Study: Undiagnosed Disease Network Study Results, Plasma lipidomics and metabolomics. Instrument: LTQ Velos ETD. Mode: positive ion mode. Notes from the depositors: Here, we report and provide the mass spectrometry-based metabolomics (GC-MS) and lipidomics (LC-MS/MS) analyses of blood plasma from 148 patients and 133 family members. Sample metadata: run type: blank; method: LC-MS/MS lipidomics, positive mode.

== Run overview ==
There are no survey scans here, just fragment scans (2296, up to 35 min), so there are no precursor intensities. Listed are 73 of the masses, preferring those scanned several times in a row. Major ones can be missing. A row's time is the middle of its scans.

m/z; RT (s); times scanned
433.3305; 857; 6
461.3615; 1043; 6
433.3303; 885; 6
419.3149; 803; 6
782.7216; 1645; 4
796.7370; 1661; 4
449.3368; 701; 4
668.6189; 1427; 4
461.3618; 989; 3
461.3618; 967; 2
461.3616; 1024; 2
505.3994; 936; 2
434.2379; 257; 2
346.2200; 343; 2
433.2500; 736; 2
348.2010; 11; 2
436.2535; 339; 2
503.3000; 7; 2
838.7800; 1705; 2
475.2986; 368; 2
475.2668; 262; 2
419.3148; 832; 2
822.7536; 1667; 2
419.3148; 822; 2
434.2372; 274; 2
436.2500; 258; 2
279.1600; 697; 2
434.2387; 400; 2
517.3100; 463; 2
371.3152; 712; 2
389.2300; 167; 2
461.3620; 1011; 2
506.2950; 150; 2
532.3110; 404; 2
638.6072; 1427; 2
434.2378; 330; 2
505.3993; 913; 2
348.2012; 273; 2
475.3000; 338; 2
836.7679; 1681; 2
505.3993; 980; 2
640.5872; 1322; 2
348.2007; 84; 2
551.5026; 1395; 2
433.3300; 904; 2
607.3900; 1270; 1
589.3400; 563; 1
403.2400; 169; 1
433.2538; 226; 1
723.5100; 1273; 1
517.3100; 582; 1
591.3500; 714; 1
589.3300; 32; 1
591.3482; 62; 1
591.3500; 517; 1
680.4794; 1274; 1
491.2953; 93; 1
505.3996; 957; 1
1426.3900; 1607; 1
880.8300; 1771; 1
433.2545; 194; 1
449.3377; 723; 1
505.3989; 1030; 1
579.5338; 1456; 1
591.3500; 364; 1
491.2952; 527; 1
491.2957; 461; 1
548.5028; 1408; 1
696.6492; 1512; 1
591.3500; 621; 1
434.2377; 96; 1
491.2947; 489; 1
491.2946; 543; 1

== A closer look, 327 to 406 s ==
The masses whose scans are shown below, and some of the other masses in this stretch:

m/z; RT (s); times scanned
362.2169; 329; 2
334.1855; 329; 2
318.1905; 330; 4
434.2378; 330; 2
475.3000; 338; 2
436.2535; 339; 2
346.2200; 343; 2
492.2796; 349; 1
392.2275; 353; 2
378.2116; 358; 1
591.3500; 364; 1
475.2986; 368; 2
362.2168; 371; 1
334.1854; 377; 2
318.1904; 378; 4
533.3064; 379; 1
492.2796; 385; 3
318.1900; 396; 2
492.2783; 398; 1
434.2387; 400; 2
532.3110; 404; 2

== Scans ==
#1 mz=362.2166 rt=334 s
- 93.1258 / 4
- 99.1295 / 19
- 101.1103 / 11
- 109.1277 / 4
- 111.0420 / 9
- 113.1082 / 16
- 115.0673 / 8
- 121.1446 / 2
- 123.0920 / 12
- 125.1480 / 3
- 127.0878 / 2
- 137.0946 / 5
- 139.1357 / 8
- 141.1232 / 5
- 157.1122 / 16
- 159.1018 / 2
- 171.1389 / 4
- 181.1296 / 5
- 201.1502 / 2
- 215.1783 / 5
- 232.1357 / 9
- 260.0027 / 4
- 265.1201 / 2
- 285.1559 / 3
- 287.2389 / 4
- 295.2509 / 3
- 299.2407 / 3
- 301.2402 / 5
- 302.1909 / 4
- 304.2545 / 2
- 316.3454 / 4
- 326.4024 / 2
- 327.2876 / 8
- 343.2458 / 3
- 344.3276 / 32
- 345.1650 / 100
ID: Composition C17H32NO7+; not identified further. This scan alone may not settle the call. Much of the strong signal is not assigned to this ion.

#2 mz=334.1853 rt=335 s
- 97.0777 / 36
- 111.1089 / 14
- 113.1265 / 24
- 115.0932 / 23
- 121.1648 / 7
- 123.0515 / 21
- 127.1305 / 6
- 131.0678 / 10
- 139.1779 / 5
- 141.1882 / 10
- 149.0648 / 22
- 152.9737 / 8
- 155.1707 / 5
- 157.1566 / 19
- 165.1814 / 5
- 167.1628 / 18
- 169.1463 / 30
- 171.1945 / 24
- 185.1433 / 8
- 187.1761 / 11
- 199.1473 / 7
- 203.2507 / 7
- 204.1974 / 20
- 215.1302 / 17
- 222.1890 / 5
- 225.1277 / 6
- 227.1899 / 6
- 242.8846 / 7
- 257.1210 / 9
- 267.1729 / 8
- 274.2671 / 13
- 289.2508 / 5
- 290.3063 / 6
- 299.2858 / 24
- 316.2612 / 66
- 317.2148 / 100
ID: Composition C15H28NO7+; not identified further. This scan alone may not settle the call. Much of the strong signal is not assigned to this ion.

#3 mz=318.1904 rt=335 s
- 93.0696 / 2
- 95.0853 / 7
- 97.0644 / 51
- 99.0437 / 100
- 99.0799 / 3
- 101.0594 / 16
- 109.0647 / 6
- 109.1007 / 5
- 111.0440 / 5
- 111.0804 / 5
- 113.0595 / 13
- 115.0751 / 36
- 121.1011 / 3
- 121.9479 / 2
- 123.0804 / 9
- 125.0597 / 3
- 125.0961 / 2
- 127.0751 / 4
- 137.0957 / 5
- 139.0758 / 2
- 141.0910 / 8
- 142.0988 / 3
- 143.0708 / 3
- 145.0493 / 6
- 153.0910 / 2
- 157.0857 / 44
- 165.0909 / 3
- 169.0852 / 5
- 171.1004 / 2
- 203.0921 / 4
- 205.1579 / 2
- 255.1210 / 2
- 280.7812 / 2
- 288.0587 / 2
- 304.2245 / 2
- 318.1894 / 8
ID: C15H28NO6+; most likely C15H24O6 as [M+NH4]+. No structure assigned. (p = 0.87).
Ranked candidates for C15H24O6 [M+NH4]+:
  CC=COC1C(C2COC(C)(C)O2)OC2OC(C)(C)OC21 0.11
  not listed 0.89
Fragment ions:
  95.0853 = C7H11+
  97.0644 = C6H9O+
  99.0437 = C5H7O2+
  101.0594 = C5H9O2+
  109.0647 = C7H9O+
  109.1007 = C8H13+
  111.0440 = C6H7O2+
  111.0804 = C7H11O+
  113.0595 = C6H9O2+
  115.0751 = C6H11O2+
  123.0804 = C8H11O+
  127.0751 = C7H11O2+
  137.0957 = C9H13O+
  141.0910 = C8H13O2+
  145.0493 = C6H9O4+
  157.0857 = C8H13O3+
  169.0852 = C9H13O3+
  318.1894 = C15H28NO6+ (precursor)

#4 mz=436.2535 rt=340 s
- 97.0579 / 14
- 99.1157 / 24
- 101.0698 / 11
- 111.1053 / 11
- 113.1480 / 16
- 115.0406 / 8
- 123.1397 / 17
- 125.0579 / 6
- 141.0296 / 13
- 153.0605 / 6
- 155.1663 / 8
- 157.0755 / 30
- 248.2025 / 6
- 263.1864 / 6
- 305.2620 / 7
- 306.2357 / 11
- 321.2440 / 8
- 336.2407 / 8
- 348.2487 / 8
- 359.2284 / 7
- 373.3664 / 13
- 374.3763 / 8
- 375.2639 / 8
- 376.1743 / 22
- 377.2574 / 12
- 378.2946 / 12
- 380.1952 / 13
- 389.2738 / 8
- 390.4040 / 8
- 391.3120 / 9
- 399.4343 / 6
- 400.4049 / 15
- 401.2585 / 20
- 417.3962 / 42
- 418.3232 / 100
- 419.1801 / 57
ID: Small ions: 157.0755 C10H9N2+, 141.0296 C5H5N2O3+.

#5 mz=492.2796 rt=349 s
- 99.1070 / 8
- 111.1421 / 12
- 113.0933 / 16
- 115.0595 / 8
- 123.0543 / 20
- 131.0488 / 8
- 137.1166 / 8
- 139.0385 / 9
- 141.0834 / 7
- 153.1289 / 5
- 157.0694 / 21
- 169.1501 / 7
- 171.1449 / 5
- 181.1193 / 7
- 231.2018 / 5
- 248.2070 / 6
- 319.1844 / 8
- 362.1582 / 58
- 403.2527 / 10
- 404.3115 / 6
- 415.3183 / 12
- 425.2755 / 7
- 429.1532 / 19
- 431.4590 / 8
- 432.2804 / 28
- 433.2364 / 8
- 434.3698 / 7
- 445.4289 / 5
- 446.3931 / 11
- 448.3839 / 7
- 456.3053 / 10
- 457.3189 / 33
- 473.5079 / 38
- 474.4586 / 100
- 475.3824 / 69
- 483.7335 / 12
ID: Composition C23H42NO10+; not identified further. This scan alone may not settle the call.

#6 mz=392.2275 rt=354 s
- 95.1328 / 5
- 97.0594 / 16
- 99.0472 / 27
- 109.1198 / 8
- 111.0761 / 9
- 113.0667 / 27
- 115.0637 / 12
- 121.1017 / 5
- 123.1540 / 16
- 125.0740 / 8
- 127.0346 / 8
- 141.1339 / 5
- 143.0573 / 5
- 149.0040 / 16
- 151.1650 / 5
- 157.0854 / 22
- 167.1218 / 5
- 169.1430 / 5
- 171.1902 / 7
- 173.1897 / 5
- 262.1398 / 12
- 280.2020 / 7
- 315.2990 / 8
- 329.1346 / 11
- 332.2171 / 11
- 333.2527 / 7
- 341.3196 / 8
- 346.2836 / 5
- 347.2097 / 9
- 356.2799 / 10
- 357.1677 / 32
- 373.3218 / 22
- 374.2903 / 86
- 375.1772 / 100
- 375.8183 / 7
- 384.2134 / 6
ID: Small ions: 173.1897 C11H25O+, 157.0854 C8H13O3+.

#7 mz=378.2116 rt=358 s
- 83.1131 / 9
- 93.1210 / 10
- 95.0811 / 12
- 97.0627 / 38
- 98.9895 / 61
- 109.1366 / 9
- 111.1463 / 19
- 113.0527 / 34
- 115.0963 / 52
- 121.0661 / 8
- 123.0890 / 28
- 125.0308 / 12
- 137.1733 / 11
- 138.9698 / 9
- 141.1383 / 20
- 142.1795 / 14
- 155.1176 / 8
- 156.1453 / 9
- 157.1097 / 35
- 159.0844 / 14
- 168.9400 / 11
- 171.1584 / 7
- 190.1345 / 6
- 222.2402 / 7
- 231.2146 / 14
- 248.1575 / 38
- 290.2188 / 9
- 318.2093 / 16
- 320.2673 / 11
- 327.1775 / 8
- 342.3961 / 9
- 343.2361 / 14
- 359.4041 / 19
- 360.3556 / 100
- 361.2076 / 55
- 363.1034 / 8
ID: Small ions: 155.1176 C8H15N2O+, 141.1383 C8H17N2+.

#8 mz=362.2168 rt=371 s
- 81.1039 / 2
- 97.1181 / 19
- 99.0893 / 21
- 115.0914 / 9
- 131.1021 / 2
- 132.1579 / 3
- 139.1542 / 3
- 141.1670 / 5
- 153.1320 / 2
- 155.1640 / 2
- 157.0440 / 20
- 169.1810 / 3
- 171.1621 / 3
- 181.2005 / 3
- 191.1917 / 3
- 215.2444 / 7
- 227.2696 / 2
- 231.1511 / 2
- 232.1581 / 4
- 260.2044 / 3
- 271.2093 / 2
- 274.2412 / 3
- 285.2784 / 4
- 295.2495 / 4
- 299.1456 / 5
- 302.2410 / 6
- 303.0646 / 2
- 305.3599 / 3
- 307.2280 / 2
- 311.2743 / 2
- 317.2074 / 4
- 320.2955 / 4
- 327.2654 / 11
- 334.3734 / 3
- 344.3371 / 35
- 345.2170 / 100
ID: Composition C17H32NO7+; not identified further. This scan alone may not settle the call.

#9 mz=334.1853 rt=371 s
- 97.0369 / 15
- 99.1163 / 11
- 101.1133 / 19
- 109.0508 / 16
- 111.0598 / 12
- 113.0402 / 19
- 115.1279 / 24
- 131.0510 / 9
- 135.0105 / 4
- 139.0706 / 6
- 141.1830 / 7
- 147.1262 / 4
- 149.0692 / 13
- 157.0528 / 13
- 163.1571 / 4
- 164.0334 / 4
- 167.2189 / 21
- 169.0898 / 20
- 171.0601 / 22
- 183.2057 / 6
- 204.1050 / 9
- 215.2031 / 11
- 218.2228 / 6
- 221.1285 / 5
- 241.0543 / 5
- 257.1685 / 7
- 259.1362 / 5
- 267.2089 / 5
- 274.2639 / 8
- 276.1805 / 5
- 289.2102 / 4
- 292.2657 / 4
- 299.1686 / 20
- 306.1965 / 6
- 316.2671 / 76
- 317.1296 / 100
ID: Composition C15H28NO7+; not identified further. This scan alone may not settle the call. Much of the strong signal is not assigned to this ion.

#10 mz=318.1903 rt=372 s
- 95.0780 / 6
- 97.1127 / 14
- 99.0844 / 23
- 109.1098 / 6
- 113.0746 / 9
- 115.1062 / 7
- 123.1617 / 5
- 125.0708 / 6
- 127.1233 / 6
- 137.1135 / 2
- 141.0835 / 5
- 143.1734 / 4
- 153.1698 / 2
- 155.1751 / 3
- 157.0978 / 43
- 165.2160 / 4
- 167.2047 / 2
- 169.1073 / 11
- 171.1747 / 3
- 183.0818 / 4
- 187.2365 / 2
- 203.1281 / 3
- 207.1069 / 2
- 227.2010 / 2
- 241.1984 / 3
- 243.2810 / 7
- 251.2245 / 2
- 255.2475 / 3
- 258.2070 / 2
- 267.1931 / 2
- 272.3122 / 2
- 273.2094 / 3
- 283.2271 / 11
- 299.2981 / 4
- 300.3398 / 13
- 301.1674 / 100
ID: Best ion formula, uncertain: C15H28NO6+. This scan alone may not settle the call.

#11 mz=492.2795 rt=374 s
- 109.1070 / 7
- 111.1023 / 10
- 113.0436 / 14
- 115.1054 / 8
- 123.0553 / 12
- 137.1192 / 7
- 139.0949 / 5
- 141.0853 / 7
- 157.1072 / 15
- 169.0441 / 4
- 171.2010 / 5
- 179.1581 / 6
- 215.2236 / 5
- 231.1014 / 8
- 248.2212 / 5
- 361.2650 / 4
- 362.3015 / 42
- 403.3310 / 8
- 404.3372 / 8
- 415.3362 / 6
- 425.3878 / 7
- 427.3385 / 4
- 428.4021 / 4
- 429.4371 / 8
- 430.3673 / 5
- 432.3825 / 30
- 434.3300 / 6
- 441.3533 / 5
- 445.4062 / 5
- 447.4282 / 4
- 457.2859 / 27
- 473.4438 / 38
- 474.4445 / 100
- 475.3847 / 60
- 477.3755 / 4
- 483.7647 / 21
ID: Composition C23H42NO10+; not identified further. This scan alone may not settle the call.

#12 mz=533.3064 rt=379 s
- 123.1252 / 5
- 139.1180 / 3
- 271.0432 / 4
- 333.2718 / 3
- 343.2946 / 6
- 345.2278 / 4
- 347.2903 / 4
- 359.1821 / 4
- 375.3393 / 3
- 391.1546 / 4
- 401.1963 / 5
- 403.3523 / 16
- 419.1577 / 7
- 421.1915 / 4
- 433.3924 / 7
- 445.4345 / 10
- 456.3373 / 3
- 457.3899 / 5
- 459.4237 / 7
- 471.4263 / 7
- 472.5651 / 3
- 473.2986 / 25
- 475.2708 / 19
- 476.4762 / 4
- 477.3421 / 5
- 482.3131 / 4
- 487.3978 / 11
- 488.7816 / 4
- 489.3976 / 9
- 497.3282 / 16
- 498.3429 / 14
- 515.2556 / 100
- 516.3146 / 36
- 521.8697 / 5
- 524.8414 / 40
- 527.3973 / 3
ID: Best ion formula, uncertain: C25H45N2O10+. This ion alone may not settle the call. Much of the strong signal is not assigned to this ion.

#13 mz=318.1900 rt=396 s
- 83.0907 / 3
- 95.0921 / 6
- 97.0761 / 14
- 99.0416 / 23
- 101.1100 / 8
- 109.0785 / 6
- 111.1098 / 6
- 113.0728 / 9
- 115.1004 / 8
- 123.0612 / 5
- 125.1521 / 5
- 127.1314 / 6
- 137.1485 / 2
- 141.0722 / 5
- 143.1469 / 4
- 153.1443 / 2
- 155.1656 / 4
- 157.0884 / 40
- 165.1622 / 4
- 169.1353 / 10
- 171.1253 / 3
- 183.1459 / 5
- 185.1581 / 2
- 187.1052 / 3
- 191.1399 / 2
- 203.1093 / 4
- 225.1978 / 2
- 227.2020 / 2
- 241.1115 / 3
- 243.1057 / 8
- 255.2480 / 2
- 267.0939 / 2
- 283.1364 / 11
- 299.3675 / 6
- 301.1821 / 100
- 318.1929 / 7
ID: Composition C15H28NO6+; not identified further. This scan alone may not settle the call. Much of the strong signal is not assigned to this ion.

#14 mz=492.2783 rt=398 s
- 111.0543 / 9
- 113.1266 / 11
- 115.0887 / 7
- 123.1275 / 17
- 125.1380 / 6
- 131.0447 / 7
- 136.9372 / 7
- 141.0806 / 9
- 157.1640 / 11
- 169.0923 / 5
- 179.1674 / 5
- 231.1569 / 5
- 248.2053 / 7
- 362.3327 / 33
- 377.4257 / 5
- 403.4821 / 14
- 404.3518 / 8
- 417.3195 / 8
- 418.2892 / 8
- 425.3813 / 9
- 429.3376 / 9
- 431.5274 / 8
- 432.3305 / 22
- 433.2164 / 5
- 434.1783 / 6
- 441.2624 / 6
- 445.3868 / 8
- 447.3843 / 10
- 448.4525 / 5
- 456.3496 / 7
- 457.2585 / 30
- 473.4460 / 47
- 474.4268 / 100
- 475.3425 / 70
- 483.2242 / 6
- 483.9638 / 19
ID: Best ion formula, uncertain: C23H42NO10+. This scan alone may not settle the call.

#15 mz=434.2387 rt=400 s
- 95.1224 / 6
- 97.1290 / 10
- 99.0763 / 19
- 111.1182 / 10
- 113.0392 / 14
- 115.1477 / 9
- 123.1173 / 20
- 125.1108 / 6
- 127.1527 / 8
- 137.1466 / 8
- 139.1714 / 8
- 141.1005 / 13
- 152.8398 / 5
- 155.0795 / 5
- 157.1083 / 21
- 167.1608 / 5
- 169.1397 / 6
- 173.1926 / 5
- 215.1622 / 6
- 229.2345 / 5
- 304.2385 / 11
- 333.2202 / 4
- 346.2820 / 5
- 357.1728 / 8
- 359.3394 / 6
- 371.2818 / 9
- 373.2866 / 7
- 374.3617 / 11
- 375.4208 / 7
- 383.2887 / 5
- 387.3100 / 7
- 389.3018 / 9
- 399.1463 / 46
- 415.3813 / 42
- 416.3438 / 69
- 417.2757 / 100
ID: Best ion formula, uncertain: C20H36NO9+. This scan alone may not settle the call.

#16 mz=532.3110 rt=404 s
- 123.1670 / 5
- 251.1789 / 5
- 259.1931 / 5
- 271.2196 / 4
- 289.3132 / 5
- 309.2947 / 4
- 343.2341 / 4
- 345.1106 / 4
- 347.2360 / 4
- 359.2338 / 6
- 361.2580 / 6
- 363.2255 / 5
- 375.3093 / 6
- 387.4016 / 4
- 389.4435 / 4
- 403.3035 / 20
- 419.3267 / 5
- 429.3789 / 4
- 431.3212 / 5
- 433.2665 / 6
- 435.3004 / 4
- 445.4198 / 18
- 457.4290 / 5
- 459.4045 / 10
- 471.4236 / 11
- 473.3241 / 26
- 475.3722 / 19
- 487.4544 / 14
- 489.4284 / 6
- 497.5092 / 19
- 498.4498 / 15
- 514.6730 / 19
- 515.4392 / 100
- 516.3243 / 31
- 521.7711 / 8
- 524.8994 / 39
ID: Best ion formula, uncertain: C26H46NO10+. This scan alone may not settle the call. Much of the strong signal is not assigned to this ion.

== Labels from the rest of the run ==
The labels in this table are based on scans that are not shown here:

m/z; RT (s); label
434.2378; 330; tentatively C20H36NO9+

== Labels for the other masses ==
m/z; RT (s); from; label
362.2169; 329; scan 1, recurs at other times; probably C17H32NO7+ (the spectrum may be mixed) (perhaps background, or a peak's tail)
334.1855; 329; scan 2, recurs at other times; probably C15H28NO7+ (the spectrum may be mixed) (perhaps background, or a peak's tail)
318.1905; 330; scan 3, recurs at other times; probably C15H24O6 [M+NH4]+ (perhaps background, or a peak's tail)
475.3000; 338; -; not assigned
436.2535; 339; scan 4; not assigned
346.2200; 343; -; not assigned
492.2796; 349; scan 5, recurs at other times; probably C23H42NO10+ (perhaps background, or a peak's tail)
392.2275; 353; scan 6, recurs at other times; not assigned (perhaps background, or a peak's tail)
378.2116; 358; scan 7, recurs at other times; not assigned (perhaps background, or a peak's tail)
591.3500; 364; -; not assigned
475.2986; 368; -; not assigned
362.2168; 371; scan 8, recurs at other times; probably C17H32NO7+ (perhaps background, or a peak's tail)
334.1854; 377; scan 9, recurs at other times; probably C15H28NO7+ (the spectrum may be mixed) (perhaps background, or a peak's tail)
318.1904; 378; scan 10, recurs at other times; tentatively C15H28NO6+ (perhaps background, or a peak's tail)
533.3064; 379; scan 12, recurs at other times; tentatively C25H45N2O10+ (the spectrum may be mixed) (perhaps background, or a peak's tail)
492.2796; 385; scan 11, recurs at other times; probably C23H42NO10+ (perhaps background, or a peak's tail)
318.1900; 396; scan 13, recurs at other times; probably C15H28NO6+ (the spectrum may be mixed) (perhaps background, or a peak's tail)
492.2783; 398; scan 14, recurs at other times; tentatively C23H42NO10+ (perhaps background, or a peak's tail)
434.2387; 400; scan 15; tentatively C20H36NO9+
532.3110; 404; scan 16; tentatively C26H46NO10+ (the spectrum may be mixed)